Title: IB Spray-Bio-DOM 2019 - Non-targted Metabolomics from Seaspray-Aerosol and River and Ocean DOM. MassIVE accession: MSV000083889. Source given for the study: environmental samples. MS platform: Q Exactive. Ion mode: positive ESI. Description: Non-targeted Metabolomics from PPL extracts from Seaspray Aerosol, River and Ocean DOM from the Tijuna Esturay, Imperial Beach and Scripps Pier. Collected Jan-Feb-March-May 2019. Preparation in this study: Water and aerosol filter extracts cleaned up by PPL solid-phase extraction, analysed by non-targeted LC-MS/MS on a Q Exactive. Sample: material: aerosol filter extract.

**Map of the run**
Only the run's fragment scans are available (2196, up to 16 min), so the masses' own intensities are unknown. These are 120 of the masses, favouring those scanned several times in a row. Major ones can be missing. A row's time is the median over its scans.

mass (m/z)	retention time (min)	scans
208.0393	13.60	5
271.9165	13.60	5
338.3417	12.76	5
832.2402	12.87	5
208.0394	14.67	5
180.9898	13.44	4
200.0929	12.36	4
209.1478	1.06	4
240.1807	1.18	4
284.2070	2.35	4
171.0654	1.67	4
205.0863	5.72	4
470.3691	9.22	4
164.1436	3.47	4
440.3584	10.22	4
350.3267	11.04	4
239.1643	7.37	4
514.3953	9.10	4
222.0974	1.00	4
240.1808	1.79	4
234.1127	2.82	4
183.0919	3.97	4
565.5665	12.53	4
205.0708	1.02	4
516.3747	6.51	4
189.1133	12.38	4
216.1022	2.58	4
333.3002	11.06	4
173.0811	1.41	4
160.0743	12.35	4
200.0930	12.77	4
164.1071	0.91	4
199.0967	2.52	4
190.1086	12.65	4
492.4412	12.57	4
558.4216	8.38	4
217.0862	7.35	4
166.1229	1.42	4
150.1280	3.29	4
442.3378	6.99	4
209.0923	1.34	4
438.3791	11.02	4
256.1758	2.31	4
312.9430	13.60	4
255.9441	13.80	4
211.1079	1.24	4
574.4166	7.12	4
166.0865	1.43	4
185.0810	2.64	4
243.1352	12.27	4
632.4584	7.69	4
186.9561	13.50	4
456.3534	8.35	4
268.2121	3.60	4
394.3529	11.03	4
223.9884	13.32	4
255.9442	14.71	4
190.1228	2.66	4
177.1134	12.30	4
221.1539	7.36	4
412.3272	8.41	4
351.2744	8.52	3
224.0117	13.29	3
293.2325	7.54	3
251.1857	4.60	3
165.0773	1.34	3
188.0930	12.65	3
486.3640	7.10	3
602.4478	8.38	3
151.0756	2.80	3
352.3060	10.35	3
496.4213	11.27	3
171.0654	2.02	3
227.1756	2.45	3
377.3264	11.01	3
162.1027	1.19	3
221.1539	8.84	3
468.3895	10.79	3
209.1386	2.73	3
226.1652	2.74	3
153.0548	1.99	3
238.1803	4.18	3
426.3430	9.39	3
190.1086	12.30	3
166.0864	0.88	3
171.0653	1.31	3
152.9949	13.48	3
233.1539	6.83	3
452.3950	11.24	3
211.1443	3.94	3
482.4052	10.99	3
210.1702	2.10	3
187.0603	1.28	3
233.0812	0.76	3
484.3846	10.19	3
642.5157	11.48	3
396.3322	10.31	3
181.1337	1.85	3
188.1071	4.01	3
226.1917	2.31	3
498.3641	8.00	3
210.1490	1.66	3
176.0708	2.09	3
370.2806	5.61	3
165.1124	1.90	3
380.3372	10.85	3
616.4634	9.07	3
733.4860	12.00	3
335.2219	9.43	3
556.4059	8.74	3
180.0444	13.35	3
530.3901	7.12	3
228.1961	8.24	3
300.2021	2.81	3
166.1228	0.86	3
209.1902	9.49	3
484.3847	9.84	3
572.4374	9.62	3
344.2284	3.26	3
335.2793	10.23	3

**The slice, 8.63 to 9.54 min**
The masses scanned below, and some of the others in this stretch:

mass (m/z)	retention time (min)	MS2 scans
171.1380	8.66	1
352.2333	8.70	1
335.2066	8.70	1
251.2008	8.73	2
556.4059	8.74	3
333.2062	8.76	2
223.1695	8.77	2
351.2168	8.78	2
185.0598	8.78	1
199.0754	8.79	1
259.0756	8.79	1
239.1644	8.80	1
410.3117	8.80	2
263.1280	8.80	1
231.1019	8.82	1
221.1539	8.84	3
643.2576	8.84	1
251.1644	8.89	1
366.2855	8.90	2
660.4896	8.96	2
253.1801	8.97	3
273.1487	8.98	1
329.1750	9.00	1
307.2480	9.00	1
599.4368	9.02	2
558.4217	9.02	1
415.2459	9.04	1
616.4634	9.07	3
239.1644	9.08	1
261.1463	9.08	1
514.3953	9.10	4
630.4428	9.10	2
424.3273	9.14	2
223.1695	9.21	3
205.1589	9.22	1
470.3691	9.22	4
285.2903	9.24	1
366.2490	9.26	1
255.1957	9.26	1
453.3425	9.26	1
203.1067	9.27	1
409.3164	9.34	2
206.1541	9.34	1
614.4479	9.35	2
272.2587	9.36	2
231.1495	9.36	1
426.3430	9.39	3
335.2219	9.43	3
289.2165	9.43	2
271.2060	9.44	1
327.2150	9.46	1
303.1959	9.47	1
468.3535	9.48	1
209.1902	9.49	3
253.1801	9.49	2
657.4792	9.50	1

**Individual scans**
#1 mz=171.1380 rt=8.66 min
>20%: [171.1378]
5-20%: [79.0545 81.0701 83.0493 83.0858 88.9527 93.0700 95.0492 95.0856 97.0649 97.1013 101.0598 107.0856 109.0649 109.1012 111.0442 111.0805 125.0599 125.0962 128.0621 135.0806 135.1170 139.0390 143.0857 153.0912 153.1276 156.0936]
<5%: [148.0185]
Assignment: The ion is C10H19O2+.
Fragment ions:
  171.1378 C10H19O2+ precursor
  153.1276 C10H17O+ (H2O lost)
  135.1170 C10H15+ (2 H2O lost)
  125.0962 C8H13O+ (C2H6O lost)
  111.0805 C7H11O+ (C3H8O lost)
  109.1012 C8H13+ (C2H6O2 lost)
  109.0649 C7H9O+
  107.0856 C8H11+
  101.0598 C5H9O2+ (C5H10 lost)
  97.1013 C7H13+ (C3H6O2 lost)
  97.0649 C6H9O+ (C4H10O lost)
  95.0856 C7H11+ (C3H8O2 lost)
  93.0700 C7H9+
  83.0858 C6H11+ (C4H8O2 lost)
  83.0493 C5H7O+ (C5H12O lost)
  81.0701 C6H9+ (C4H10O2 lost)
  79.0545 C6H7+

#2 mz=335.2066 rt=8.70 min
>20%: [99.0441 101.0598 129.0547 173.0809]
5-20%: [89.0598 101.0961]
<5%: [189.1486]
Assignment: C16H31O7+; most likely C16H30O7 as [M+H]+. No structure assigned.
Fragment ions:
  189.1486 C10H21O3+ (C6H10O4 lost)
  173.0809 C8H13O4+ (C8H18O3 lost)
  129.0547 C6H9O3+
  101.0961 C6H13O+
  101.0598 C5H9O2+
  99.0441 C5H7O2+
  89.0598 C4H9O2+
Chance of each structure for C16H30O7 [M+H]+:
  0.15 CCCCOCCOCCOCCOC(=O)CCCC(=O)OC (in silico)
  0.85 something else

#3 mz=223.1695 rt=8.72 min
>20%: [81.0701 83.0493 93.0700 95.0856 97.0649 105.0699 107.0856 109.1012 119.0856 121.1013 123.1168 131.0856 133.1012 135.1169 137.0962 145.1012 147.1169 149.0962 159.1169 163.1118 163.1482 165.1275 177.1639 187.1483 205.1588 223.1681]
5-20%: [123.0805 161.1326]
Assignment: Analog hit: 5-hydroxyculmorin | CC1(C)C(O)CCC2(C)C3C(O)CC2(C)C(O)C31 | [M+H-H2O]+ | delta -14.0157 | -CH2. (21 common, 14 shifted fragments) Ion formula C14H23O2+. The link is tentative.
Fragment ions:
  223.1681 C14H23O2+ precursor
  205.1588 C14H21O+ (H2O lost)
  187.1483 C14H19+ (2 H2O lost)
  177.1639 C13H21+ (CH2O2 lost)
  163.1482 C12H19+ (C2H4O2 lost)
  163.1118 C11H15O+ (C3H8O lost)
  161.1326 C12H17+ (C2H6O2 lost)
  159.1169 C12H15+
  149.0962 C10H13O+ (C4H10O lost)
  147.1169 C11H15+ (C3H8O2 lost)
  145.1012 C11H13+
  137.0962 C9H13O+ (C5H10O lost)
  135.1169 C10H15+ (C4H8O2 lost)
  133.1012 C10H13+ (C4H10O2 lost)
  123.1168 C9H15+ (C5H8O2 lost)
  123.0805 C8H11O+ (C6H12O lost)
  121.1013 C9H13+ (C5H10O2 lost)
  119.0856 C9H11+ (C5H12O2 lost)
  109.1012 C8H13+ (C6H10O2 lost)
  107.0856 C8H11+ (C6H12O2 lost)
  105.0699 C8H9+ (C6H14O2 lost)
  97.0649 C6H9O+ (C8H14O lost)
  95.0856 C7H11+ (C7H12O2 lost)
  93.0700 C7H9+ (C7H14O2 lost)
  83.0493 C5H7O+ (C9H16O lost)
  81.0701 C6H9+ (C8H14O2 lost)

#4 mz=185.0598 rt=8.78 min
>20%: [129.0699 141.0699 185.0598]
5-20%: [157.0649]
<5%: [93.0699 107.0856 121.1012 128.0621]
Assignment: The ion is C12H9O2+.
Fragment ions:
  185.0598 C12H9O2+ precursor
  157.0649 C11H9O+ (CO lost)
  141.0699 C11H9+ (CO2 lost)
  129.0699 C10H9+ (C2O2 lost)

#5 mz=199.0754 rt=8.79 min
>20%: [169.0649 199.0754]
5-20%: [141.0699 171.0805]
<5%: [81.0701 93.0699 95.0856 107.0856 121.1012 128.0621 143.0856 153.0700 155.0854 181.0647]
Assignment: The ion is C13H11O2+.
Fragment ions:
  199.0754 C13H11O2+ precursor
  181.0647 C13H9O+ (H2O lost)
  171.0805 C12H11O+ (CO lost)
  169.0649 C12H9O+ (CH2O lost)
  155.0854 C12H11+ (CO2 lost)
  153.0700 C12H9+ (CH2O2 lost)
  143.0856 C11H11+ (C2O2 lost)
  141.0699 C11H9+ (C2H2O2 lost)

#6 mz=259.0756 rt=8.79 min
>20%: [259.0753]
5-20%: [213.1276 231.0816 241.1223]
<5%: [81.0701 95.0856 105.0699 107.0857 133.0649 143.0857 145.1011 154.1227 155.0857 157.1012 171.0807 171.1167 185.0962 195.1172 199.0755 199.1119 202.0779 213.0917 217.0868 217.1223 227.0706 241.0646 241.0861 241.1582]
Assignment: Precursor loses H2O to 241.0646, CO to 231.0816. Low-mass fragments fit 107.0857 C8H11+, 105.0699 C8H9+, 95.0856 C7H11+, 81.0701 C6H9+.

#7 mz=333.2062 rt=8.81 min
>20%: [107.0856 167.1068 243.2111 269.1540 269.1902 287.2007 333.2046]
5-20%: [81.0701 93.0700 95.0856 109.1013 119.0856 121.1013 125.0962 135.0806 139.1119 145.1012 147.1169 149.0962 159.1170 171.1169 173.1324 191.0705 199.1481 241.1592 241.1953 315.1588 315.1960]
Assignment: Tentative: 9-hydroxy-7-(2-hydroxypropan-2-yl)-1,4a-dimethyl-2,3,4,9,10,10a-hexahydrophenanthrene-1-carboxylic acid (C20H28O4, [M+H]+), C1C(O)c2cc(C(C)(C)O)ccc2C2(C)CCCC(C)(C(=O)O)C12, or a close isomer. Class: Lipids and lipid-like molecules / Prenol lipids.
Fragment ions:
  333.2046 C20H29O4+ precursor
  315.1960 C20H27O3+ (H2O lost)
  287.2007 C19H27O2+ (CH2O2 lost)
  269.1902 C19H25O+ (CH2O2 + H2O lost)
  243.2111 C18H27+ (C2H2O4 lost)
  241.1953 C18H25+ (C2H4O4 lost)
  199.1481 C15H19+ (C5H10O4 lost)
  167.1068 C10H15O2+ (C10H14O2 lost)
  159.1170 C12H15+ (C8H14O4 lost)
  149.0962 C10H13O+ (C10H16O3 lost)
  147.1169 C11H15+ (C9H14O4 lost)
  145.1012 C11H13+ (C9H16O4 lost)
  139.1119 C9H15O+ (C11H14O3 lost)
  121.1013 C9H13+
  109.1013 C8H13+
  107.0856 C8H11+
  95.0856 C7H11+

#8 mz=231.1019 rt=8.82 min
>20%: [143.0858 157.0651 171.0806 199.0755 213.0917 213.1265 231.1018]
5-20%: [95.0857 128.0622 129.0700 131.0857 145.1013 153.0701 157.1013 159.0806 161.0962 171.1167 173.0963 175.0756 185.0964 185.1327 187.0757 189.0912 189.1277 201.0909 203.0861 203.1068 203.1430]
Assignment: The ion is C14H15O3+.
Fragment ions:
  231.1018 C14H15O3+ precursor
  213.0917 C14H13O2+ (H2O lost)
  203.1068 C13H15O2+ (CO lost)
  201.0909 C13H13O2+ (CH2O lost)
  199.0755 C13H11O2+ (CH4O lost)
  189.0912 C12H13O2+ (C2H2O lost)
  187.0757 C12H11O2+ (C2H4O lost)
  185.0964 C13H13O+ (CH2O2 lost)
  175.0756 C11H11O2+ (C3H4O lost)
  173.0963 C12H13O+ (C2H2O2 lost)
  171.0806 C12H11O+ (C2H4O2 lost)
  161.0962 C11H13O+ (C3H2O2 lost)
  159.0806 C11H11O+ (C3H4O2 lost)
  157.1013 C12H13+ (C2H2O3 lost)
  157.0651 C11H9O+ (C3H6O2 lost)
  153.0701 C12H9+ (C2H6O3 lost)
  145.1013 C11H13+ (C3H2O3 lost)
  143.0858 C11H11+ (C3H4O3 lost)
  131.0857 C10H11+ (C4H4O3 lost)
  129.0700 C10H9+ (C4H6O3 lost)
  128.0622 C10H8+•
  95.0857 C7H11+ (C7H4O3 lost)

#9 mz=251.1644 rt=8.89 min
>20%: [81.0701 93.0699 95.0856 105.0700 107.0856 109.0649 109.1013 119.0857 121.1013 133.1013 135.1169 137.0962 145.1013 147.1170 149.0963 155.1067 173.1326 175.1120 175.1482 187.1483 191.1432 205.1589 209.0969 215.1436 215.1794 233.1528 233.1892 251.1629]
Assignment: Level 3: related to the [M+H-H2O]+ ion of 5-hydroxyculmorin, CC1(C)C(O)CCC2(C)C3C(O)CC2(C)C(O)C31, with +O -H2 (+13.9793 Da). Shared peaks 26, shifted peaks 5. That gives C15H23O3+. Suggests CH2 oxidized to a carbonyl. The formula is firmer than the structure.
Fragment ions:
  251.1629 C15H23O3+ precursor
  233.1528 C15H21O2+ (H2O lost)
  215.1436 C15H19O+ (2 H2O lost)
  205.1589 C14H21O+ (CH2O2 lost)
  191.1432 C13H19O+ (C2H4O2 lost)
  175.1482 C13H19+ (C2H4O3 lost)
  175.1120 C12H15O+ (C3H8O2 lost)
  173.1326 C13H17+ (C2H6O3 lost)
  149.0963 C10H13O+ (C5H10O2 lost)
  147.1170 C11H15+ (C4H8O3 lost)
  145.1013 C11H13+ (C4H10O3 lost)
  137.0962 C9H13O+ (C6H10O2 lost)
  135.1169 C10H15+ (C5H8O3 lost)
  133.1013 C10H13+ (C5H10O3 lost)
  121.1013 C9H13+ (C6H10O3 lost)
  119.0857 C9H11+ (C6H12O3 lost)
  109.1013 C8H13+ (C7H10O3 lost)
  109.0649 C7H9O+ (C8H14O2 lost)
  107.0856 C8H11+ (C7H12O3 lost)
  105.0700 C8H9+ (C7H14O3 lost)
  95.0856 C7H11+ (C8H12O3 lost)
  93.0699 C7H9+ (C8H14O3 lost)
  81.0701 C6H9+ (C9H14O3 lost)

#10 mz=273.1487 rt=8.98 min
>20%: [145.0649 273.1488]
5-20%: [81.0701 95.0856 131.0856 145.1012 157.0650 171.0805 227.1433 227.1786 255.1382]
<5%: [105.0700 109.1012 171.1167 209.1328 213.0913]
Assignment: Tentatively CC1(C(=O)O)CCCC2(C)c3ccccc3C(=O)CC12 or a related isomer (C17H20O3, [M+H]+).
Fragment ions:
  273.1488 C17H21O3+ precursor
  255.1382 C17H19O2+ (H2O lost)
  227.1433 C16H19O+ (CH2O2 lost)
  213.0913 C14H13O2+ (C3H8O lost)
  209.1328 C16H17+ (CH2O2 + H2O lost)
  171.1167 C13H15+ (C4H6O3 lost)
  171.0805 C12H11O+ (C5H10O2 lost)
  157.0650 C11H9O+ (C6H12O2 lost)
  145.1012 C11H13+ (C6H8O3 lost)
  145.0649 C10H9O+ (C7H12O2 lost)
  131.0856 C10H11+ (C7H10O3 lost)
  109.1012 C8H13+ (C9H8O3 lost)
  105.0700 C8H9+ (C9H12O3 lost)
  95.0856 C7H11+ (C10H10O3 lost)
  81.0701 C6H9+ (C11H12O3 lost)
Chance of each structure for C17H20O3 [M+H]+:
  0.41 CC1(C(=O)O)CCCC2(C)c3ccccc3C(=O)CC12
  0.03 CC1(C(=O)O)CCCC2(C)c3ccccc3CC(=O)C12
  0.56 something else

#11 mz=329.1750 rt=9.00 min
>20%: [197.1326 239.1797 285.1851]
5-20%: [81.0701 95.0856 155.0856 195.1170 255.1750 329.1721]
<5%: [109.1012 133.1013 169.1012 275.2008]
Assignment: The ion is C20H25O4+.
Fragment ions:
  329.1721 C20H25O4+ precursor
  285.1851 C19H25O2+ (CO2 lost)
  255.1750 C18H23O+ (C2H2O3 lost)
  239.1797 C18H23+ (C2H2O4 lost)
  197.1326 C15H17+ (C5H8O4 lost)
  195.1170 C15H15+ (C5H10O4 lost)
  169.1012 C13H13+ (C7H12O4 lost)
  155.0856 C12H11+ (C8H14O4 lost)
  133.1013 C10H13+ (C10H12O4 lost)
  109.1012 C8H13+
  95.0856 C7H11+
  81.0701 C6H9+

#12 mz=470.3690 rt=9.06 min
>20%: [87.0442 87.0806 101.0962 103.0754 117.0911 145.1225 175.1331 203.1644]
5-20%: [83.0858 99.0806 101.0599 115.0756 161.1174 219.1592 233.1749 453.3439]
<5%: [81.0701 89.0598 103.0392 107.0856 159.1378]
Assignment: C23H52NO8+; most likely C23H48O8 as [M+NH4]+. No structure assigned. Likely class: Organooxygen compounds.
Fragment ions:
  233.1749 C12H25O4+
  219.1592 C11H23O4+
  203.1644 C11H23O3+
  175.1331 C9H19O3+
  161.1174 C8H17O3+
  159.1378 C9H19O2+
  145.1225 C8H17O2+
  117.0911 C6H13O2+
  115.0756 C6H11O2+
  107.0856 C8H11+
  103.0754 C5H11O2+
  103.0392 C4H7O3+
  101.0962 C6H13O+
  101.0599 C5H9O2+
  99.0806 C6H11O+
  89.0598 C4H9O2+
  87.0806 C5H11O+
  87.0442 C4H7O2+
  83.0858 C6H11+
  81.0701 C6H9+
Chance of each structure for C23H48O8 [M+NH4]+:
  0.26 CCOCC(C)OCC(C)OCC(C)OCC(C)OCC(C)OCC(C)OCC(C)O
  0.07 CCOC(C)COC(C)COC(C)COC(C)COC(C)COC(C)COC(C)CO
  0.67 something else

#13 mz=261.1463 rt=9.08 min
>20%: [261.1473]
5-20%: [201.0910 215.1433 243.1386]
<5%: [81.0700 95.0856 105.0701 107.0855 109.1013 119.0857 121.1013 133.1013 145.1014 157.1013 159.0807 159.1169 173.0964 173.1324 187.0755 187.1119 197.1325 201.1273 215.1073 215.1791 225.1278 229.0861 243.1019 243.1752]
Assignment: The ion is C14H22NaO3+. Another ion of the same compound would help confirm this.
Fragment ions:
  261.1473 C14H22NaO3+ precursor
  201.1273 C14H17O+
  187.1119 C13H15O+
  173.1324 C13H17+
  173.0964 C12H13O+
  159.1169 C12H15+
  159.0807 C11H11O+
  157.1013 C12H13+
  145.1014 C11H13+
  133.1013 C10H13+ (C4H9NaO3 lost)
  121.1013 C9H13+ (C5H9NaO3 lost)
  119.0857 C9H11+ (C5H11NaO3 lost)
  109.1013 C8H13+ (C6H9NaO3 lost)
  107.0855 C8H11+ (C6H11NaO3 lost)
  105.0701 C8H9+ (C6H13NaO3 lost)
  95.0856 C7H11+ (C7H11NaO3 lost)
  81.0700 C6H9+ (C8H13NaO3 lost)

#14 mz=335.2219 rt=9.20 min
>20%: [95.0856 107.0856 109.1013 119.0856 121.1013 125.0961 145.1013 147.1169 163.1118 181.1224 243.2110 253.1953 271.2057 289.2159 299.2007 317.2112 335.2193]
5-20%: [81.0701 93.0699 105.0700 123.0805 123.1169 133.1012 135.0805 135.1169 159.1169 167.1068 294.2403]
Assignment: C20H30O4, [M+H]+: C=CC1(C)CC(O)C2(CCC3C(C)(C(=O)O)CCCC3(C)C2=O)C1 or an isomer (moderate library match). Belongs to Organic oxygen compounds > Organooxygen compounds.
Fragment ions:
  335.2193 C20H31O4+ precursor
  317.2112 C20H29O3+ (H2O lost)
  299.2007 C20H27O2+ (2 H2O lost)
  289.2159 C19H29O2+ (CH2O2 lost)
  271.2057 C19H27O+ (CH2O2 + H2O lost)
  253.1953 C19H25+
  243.2110 C18H27+ (C2H4O4 lost)
  167.1068 C10H15O2+ (C10H16O2 lost)
  163.1118 C11H15O+ (C9H16O3 lost)
  159.1169 C12H15+ (C8H16O4 lost)
  147.1169 C11H15+ (C9H16O4 lost)
  145.1013 C11H13+ (C9H18O4 lost)
  135.1169 C10H15+
  133.1012 C10H13+
  125.0961 C8H13O+
  123.1169 C9H15+
  123.0805 C8H11O+
  121.1013 C9H13+
  119.0856 C9H11+
  109.1013 C8H13+
  107.0856 C8H11+
  105.0700 C8H9+

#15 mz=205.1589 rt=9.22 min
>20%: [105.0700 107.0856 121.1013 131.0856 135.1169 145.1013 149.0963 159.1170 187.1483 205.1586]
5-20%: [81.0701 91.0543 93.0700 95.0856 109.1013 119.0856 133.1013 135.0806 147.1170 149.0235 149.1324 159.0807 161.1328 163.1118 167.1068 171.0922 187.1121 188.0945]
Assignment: The ion is C14H21O+.
Fragment ions:
  205.1586 C14H21O+ precursor
  187.1483 C14H19+ (H2O lost)
  163.1118 C11H15O+ (C3H6 lost)
  161.1328 C12H17+ (C2H4O lost)
  159.1170 C12H15+ (C2H6O lost)
  149.1324 C11H17+ (C3H4O lost)
  149.0963 C10H13O+ (C4H8 lost)
  147.1170 C11H15+ (C3H6O lost)
  145.1013 C11H13+ (C3H8O lost)
  135.1169 C10H15+ (C4H6O lost)
  135.0806 C9H11O+ (C5H10 lost)
  133.1013 C10H13+ (C4H8O lost)
  131.0856 C10H11+ (C4H10O lost)
  121.1013 C9H13+ (C5H8O lost)
  119.0856 C9H11+ (C5H10O lost)
  109.1013 C8H13+ (C6H8O lost)
  107.0856 C8H11+ (C6H10O lost)
  105.0700 C8H9+ (C6H12O lost)
  95.0856 C7H11+ (C7H10O lost)
  93.0700 C7H9+ (C7H12O lost)
  91.0543 C7H7+ (C7H14O lost)
  81.0701 C6H9+ (C8H12O lost)

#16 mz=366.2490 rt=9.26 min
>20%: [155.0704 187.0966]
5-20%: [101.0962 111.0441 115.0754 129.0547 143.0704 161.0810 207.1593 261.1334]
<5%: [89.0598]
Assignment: C17H36NO7+; most likely C17H32O7 as [M+NH4]+. No structure assigned.
Fragment ions:
  207.1593 C10H23O4+ (C7H13NO3 lost)
  187.0966 C9H15O4+
  161.0810 C7H13O4+
  155.0704 C8H11O3+
  143.0704 C7H11O3+
  129.0547 C6H9O3+
  115.0754 C6H11O2+
  111.0441 C6H7O2+
  101.0962 C6H13O+
  89.0598 C4H9O2+
Chance of each structure for C17H32O7 [M+NH4]+:
  0.15 CCCCOCCOCCOCCOC(=O)CCCCC(=O)OC (in silico)
  0.85 something else

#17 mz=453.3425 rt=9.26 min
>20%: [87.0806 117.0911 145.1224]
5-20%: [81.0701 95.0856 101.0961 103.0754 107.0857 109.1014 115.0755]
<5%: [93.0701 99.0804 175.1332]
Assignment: This mass peaks at the same time as that of scan 12, and together they fit one molecule, C23H48O8, as [M+NH4]+ there and [M+H]+ here. That would make the ion C23H49O8+.
Fragment ions:
  175.1332 C9H19O3+
  145.1224 C8H17O2+
  117.0911 C6H13O2+
  115.0755 C6H11O2+
  109.1014 C8H13+
  107.0857 C8H11+
  103.0754 C5H11O2+
  101.0961 C6H13O+
  99.0804 C6H11O+
  95.0856 C7H11+
  93.0701 C7H9+
  87.0806 C5H11O+
  81.0701 C6H9+

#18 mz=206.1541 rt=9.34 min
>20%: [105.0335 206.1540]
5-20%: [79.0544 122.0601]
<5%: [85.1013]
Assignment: C13H20NO+; most likely C13H19NO as [M+H]+. No structure assigned. Likely class: Benzene and substituted derivatives.
Fragment ions:
  206.1540 C13H20NO+ precursor
  122.0601 C7H8NO+ (C6H12 lost)
  105.0335 C7H5O+ (C6H15N lost)
  85.1013 C6H13+ (C7H7NO lost)
  79.0544 C6H7+ (C7H13NO lost)
Chance of each structure for C13H19NO [M+H]+:
  0.14 N-hexylbenzamide, CCCCCCNC(=O)c1ccccc1
  0.86 something else

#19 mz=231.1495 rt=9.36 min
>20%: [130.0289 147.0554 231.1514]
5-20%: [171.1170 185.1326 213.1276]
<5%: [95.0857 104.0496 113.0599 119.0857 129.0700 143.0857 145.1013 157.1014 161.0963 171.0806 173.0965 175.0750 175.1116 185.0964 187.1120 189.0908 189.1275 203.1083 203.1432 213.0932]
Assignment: Low-mass fragments fit 171.1170 C13H15+, 157.1014 C12H13+, 143.0857 C11H11+, 104.0496 C7H6N+. Tentative formulas, best first: C14H19N2O+ 0.48.

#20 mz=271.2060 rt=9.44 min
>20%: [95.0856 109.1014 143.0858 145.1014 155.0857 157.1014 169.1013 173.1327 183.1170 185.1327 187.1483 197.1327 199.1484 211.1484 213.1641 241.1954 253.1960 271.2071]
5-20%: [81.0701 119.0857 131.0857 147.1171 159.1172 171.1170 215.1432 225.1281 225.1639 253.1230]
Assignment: The ion is C19H27O+.
Fragment ions:
  271.2071 C19H27O+ precursor
  253.1960 C19H25+ (H2O lost)
  241.1954 C18H25+ (CH2O lost)
  225.1639 C17H21+ (C2H6O lost)
  215.1432 C15H19O+ (C4H8 lost)
  213.1641 C16H21+ (C3H6O lost)
  211.1484 C16H19+ (C3H8O lost)
  199.1484 C15H19+ (C4H8O lost)
  197.1327 C15H17+ (C4H10O lost)
  187.1483 C14H19+ (C5H8O lost)
  185.1327 C14H17+ (C5H10O lost)
  183.1170 C14H15+ (C5H12O lost)
  173.1327 C13H17+ (C6H10O lost)
  171.1170 C13H15+ (C6H12O lost)
  169.1013 C13H13+ (C6H14O lost)
  159.1172 C12H15+ (C7H12O lost)
  157.1014 C12H13+ (C7H14O lost)
  155.0857 C12H11+ (C7H16O lost)
  147.1171 C11H15+ (C8H12O lost)
  145.1014 C11H13+ (C8H14O lost)
  143.0858 C11H11+ (C8H16O lost)
  131.0857 C10H11+ (C9H16O lost)
  119.0857 C9H11+ (C10H16O lost)
  109.1014 C8H13+ (C11H14O lost)
  95.0856 C7H11+ (C12H16O lost)
  81.0701 C6H9+ (C13H18O lost)

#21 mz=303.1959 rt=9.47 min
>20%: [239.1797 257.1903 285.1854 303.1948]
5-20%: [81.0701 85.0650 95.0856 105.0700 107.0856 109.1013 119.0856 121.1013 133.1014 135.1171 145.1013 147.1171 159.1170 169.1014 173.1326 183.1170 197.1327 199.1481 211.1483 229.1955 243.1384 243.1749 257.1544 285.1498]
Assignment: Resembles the [M+H]+ spectrum of parthenolide (C=C1C(=O)OC2C1CCC(C)=CCCC1(C)OC21, m/z 249.1485); the precursor differs by +C4H6. 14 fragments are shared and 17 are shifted. That gives C19H26O3 ([M+H]+). Treat the relationship as a lead only.
Fragment ions:
  303.1948 C19H27O3+ precursor
  285.1854 C19H25O2+ (H2O lost)
  257.1903 C18H25O+ (CH2O2 lost)
  257.1544 C17H21O2+ (C2H6O lost)
  243.1749 C17H23O+ (C2H4O2 lost)
  243.1384 C16H19O2+ (C3H8O lost)
  239.1797 C18H23+ (CH2O2 + H2O lost)
  229.1955 C17H25+ (C2H2O3 lost)
  211.1483 C16H19+ (C3H8O3 lost)
  199.1481 C15H19+ (C4H8O3 lost)
  197.1327 C15H17+ (C4H10O3 lost)
  183.1170 C14H15+ (C5H12O3 lost)
  173.1326 C13H17+ (C6H10O3 lost)
  159.1170 C12H15+ (C7H12O3 lost)
  147.1171 C11H15+ (C8H12O3 lost)
  145.1013 C11H13+ (C8H14O3 lost)
  135.1171 C10H15+ (C9H12O3 lost)
  133.1014 C10H13+ (C9H14O3 lost)
  121.1013 C9H13+ (C10H14O3 lost)
  119.0856 C9H11+ (C10H16O3 lost)
  109.1013 C8H13+ (C11H14O3 lost)
  107.0856 C8H11+ (C11H16O3 lost)
  105.0700 C8H9+ (C11H18O3 lost)
  95.0856 C7H11+
  81.0701 C6H9+

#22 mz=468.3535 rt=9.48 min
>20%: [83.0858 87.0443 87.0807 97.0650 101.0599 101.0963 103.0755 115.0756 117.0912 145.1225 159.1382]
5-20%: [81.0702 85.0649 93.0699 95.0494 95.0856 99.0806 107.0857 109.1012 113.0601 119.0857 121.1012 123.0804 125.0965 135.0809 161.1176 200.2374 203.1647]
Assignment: Tentative composition C23H50NO8+. The call may need more than this one scan.
Fragment ions:
  203.1647 C11H23O3+
  200.2374 C13H30N+
  161.1176 C8H17O3+
  159.1382 C9H19O2+
  145.1225 C8H17O2+
  135.0809 C9H11O+
  125.0965 C8H13O+
  123.0804 C8H11O+
  121.1012 C9H13+
  119.0857 C9H11+
  117.0912 C6H13O2+
  115.0756 C6H11O2+
  113.0601 C6H9O2+
  109.1012 C8H13+
  107.0857 C8H11+
  103.0755 C5H11O2+
  101.0963 C6H13O+
  101.0599 C5H9O2+
  99.0806 C6H11O+
  97.0650 C6H9O+
  95.0856 C7H11+
  95.0494 C6H7O+
  93.0699 C7H9+
  87.0807 C5H11O+
  87.0443 C4H7O2+
  85.0649 C5H9O+
  83.0858 C6H11+
  81.0702 C6H9+

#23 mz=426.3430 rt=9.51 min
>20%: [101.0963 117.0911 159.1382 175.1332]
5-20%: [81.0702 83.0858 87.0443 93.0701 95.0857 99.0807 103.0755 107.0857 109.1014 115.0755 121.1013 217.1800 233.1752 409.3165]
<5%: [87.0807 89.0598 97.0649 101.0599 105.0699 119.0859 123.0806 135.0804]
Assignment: C21H48NO7+; most likely C21H44O7 as [M+NH4]+. No structure assigned. Likely class: Organooxygen compounds.
Fragment ions:
  409.3165 C21H45O7+ (NH3 lost)
  233.1752 C12H25O4+
  217.1800 C12H25O3+
  175.1332 C9H19O3+
  159.1382 C9H19O2+
  135.0804 C9H11O+
  123.0806 C8H11O+
  121.1013 C9H13+
  119.0859 C9H11+
  117.0911 C6H13O2+
  115.0755 C6H11O2+
  109.1014 C8H13+
  107.0857 C8H11+
  105.0699 C8H9+
  103.0755 C5H11O2+
  101.0963 C6H13O+
  101.0599 C5H9O2+
  99.0807 C6H11O+
  97.0649 C6H9O+
  95.0857 C7H11+
  93.0701 C7H9+
  89.0598 C4H9O2+
  87.0807 C5H11O+
  87.0443 C4H7O2+
  83.0858 C6H11+
  81.0702 C6H9+

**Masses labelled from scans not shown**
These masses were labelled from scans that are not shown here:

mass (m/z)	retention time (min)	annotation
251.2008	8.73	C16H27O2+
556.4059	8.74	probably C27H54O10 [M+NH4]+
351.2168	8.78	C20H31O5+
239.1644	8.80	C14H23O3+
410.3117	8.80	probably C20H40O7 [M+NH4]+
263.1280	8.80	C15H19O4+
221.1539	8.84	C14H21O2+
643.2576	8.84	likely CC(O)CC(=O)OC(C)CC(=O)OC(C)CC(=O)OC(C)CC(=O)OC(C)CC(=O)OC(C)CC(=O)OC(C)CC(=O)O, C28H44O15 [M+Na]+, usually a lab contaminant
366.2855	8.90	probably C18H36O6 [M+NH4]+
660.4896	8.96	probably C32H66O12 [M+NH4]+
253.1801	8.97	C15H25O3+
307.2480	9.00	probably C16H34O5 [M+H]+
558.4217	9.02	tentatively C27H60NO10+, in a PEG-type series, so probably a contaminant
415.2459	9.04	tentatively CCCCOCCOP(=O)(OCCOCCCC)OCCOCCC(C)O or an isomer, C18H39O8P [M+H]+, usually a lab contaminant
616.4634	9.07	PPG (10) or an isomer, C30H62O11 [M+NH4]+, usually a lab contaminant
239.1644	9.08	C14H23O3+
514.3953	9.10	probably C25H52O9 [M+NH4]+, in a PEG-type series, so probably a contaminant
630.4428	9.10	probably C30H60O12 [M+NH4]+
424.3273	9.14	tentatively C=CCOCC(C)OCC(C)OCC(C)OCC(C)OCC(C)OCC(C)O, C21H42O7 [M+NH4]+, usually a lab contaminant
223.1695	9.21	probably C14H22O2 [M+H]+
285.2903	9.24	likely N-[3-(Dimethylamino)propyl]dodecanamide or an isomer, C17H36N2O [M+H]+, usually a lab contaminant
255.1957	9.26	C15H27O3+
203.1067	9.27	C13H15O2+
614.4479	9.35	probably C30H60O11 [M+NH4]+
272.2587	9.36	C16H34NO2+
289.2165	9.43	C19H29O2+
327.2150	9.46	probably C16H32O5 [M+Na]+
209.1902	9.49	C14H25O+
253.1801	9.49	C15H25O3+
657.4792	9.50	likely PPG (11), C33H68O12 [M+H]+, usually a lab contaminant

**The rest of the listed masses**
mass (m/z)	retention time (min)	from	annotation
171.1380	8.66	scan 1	C10H19O2+
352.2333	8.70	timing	probably [M+NH4]+ of the molecule that gives 335.2066 (C16H30O7)
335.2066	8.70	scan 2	probably C16H30O7 [M+H]+
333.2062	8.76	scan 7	tentatively 9-hydroxy-7-(2-hydroxypropan-2-yl)-1,4a-dimethyl-2,3,4,9,10,10a-hexahydrophenanthrene-1-carboxylic acid or an isomer, C20H28O4 [M+H]+
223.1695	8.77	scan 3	C14H23O2+
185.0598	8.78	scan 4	C12H9O2+
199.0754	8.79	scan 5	C13H11O2+
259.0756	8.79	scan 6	unknown
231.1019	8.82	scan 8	C14H15O3+
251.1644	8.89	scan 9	C15H23O3+
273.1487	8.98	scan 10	tentatively CC1(C(=O)O)CCCC2(C)c3ccccc3C(=O)CC12 or an isomer, C17H20O3 [M+H]+
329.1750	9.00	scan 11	C20H25O4+
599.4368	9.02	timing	probably [M+H]+ of the molecule that gives 616.4634 (PPG (10) or an isomer), usually a lab contaminant
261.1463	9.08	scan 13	probably C14H22NaO3+
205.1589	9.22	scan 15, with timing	probably [M+H-H2O]+ of the molecule that gives 223.1695 (C14H22O2)
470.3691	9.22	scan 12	probably C23H48O8 [M+NH4]+, in a PEG-type series, so probably a contaminant
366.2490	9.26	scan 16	probably C17H32O7 [M+NH4]+
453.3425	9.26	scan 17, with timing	probably [M+H]+ of the molecule that gives 470.3691 (C23H48O8), in a PEG-type series, so probably a contaminant
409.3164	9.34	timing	probably [M+H]+ of the molecule that gives 426.3430 (C21H44O7), in a PEG-type series, so probably a contaminant
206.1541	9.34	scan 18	probably C13H19NO [M+H]+
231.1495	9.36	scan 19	unknown
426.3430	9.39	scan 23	probably C21H44O7 [M+NH4]+, in a PEG-type series, so probably a contaminant
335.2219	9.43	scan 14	tentatively C=CC1(C)CC(O)C2(CCC3C(C)(C(=O)O)CCCC3(C)C2=O)C1 or an isomer, C20H30O4 [M+H]+
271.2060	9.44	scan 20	C19H27O+
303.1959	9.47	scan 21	probably C19H26O3 [M+H]+
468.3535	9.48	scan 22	tentatively C23H50NO8+

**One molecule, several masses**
- At 8.70 min, 2 masses probably come from one molecule, C16H30O7: 335.2066 [M+H]+ and 352.2333 [M+NH4]+.
- At 9.07 min, 2 masses probably come from one molecule, PPG (10) or an isomer (C30H62O11), usually a lab contaminant: 616.4634 [M+NH4]+ and 599.4368 [M+H]+.
- At 9.21 min, 2 masses probably come from one molecule, C14H22O2: 223.1695 [M+H]+ and 205.1589 [M+H-H2O]+.
- At 9.22 min, 2 masses probably come from one molecule, C23H48O8, in a PEG-type series, so probably a contaminant: 470.3691 [M+NH4]+ and 453.3425 [M+H]+.
- At 9.39 min, 2 masses probably come from one molecule, C21H44O7, in a PEG-type series, so probably a contaminant: 426.3430 [M+NH4]+ and 409.3164 [M+H]+.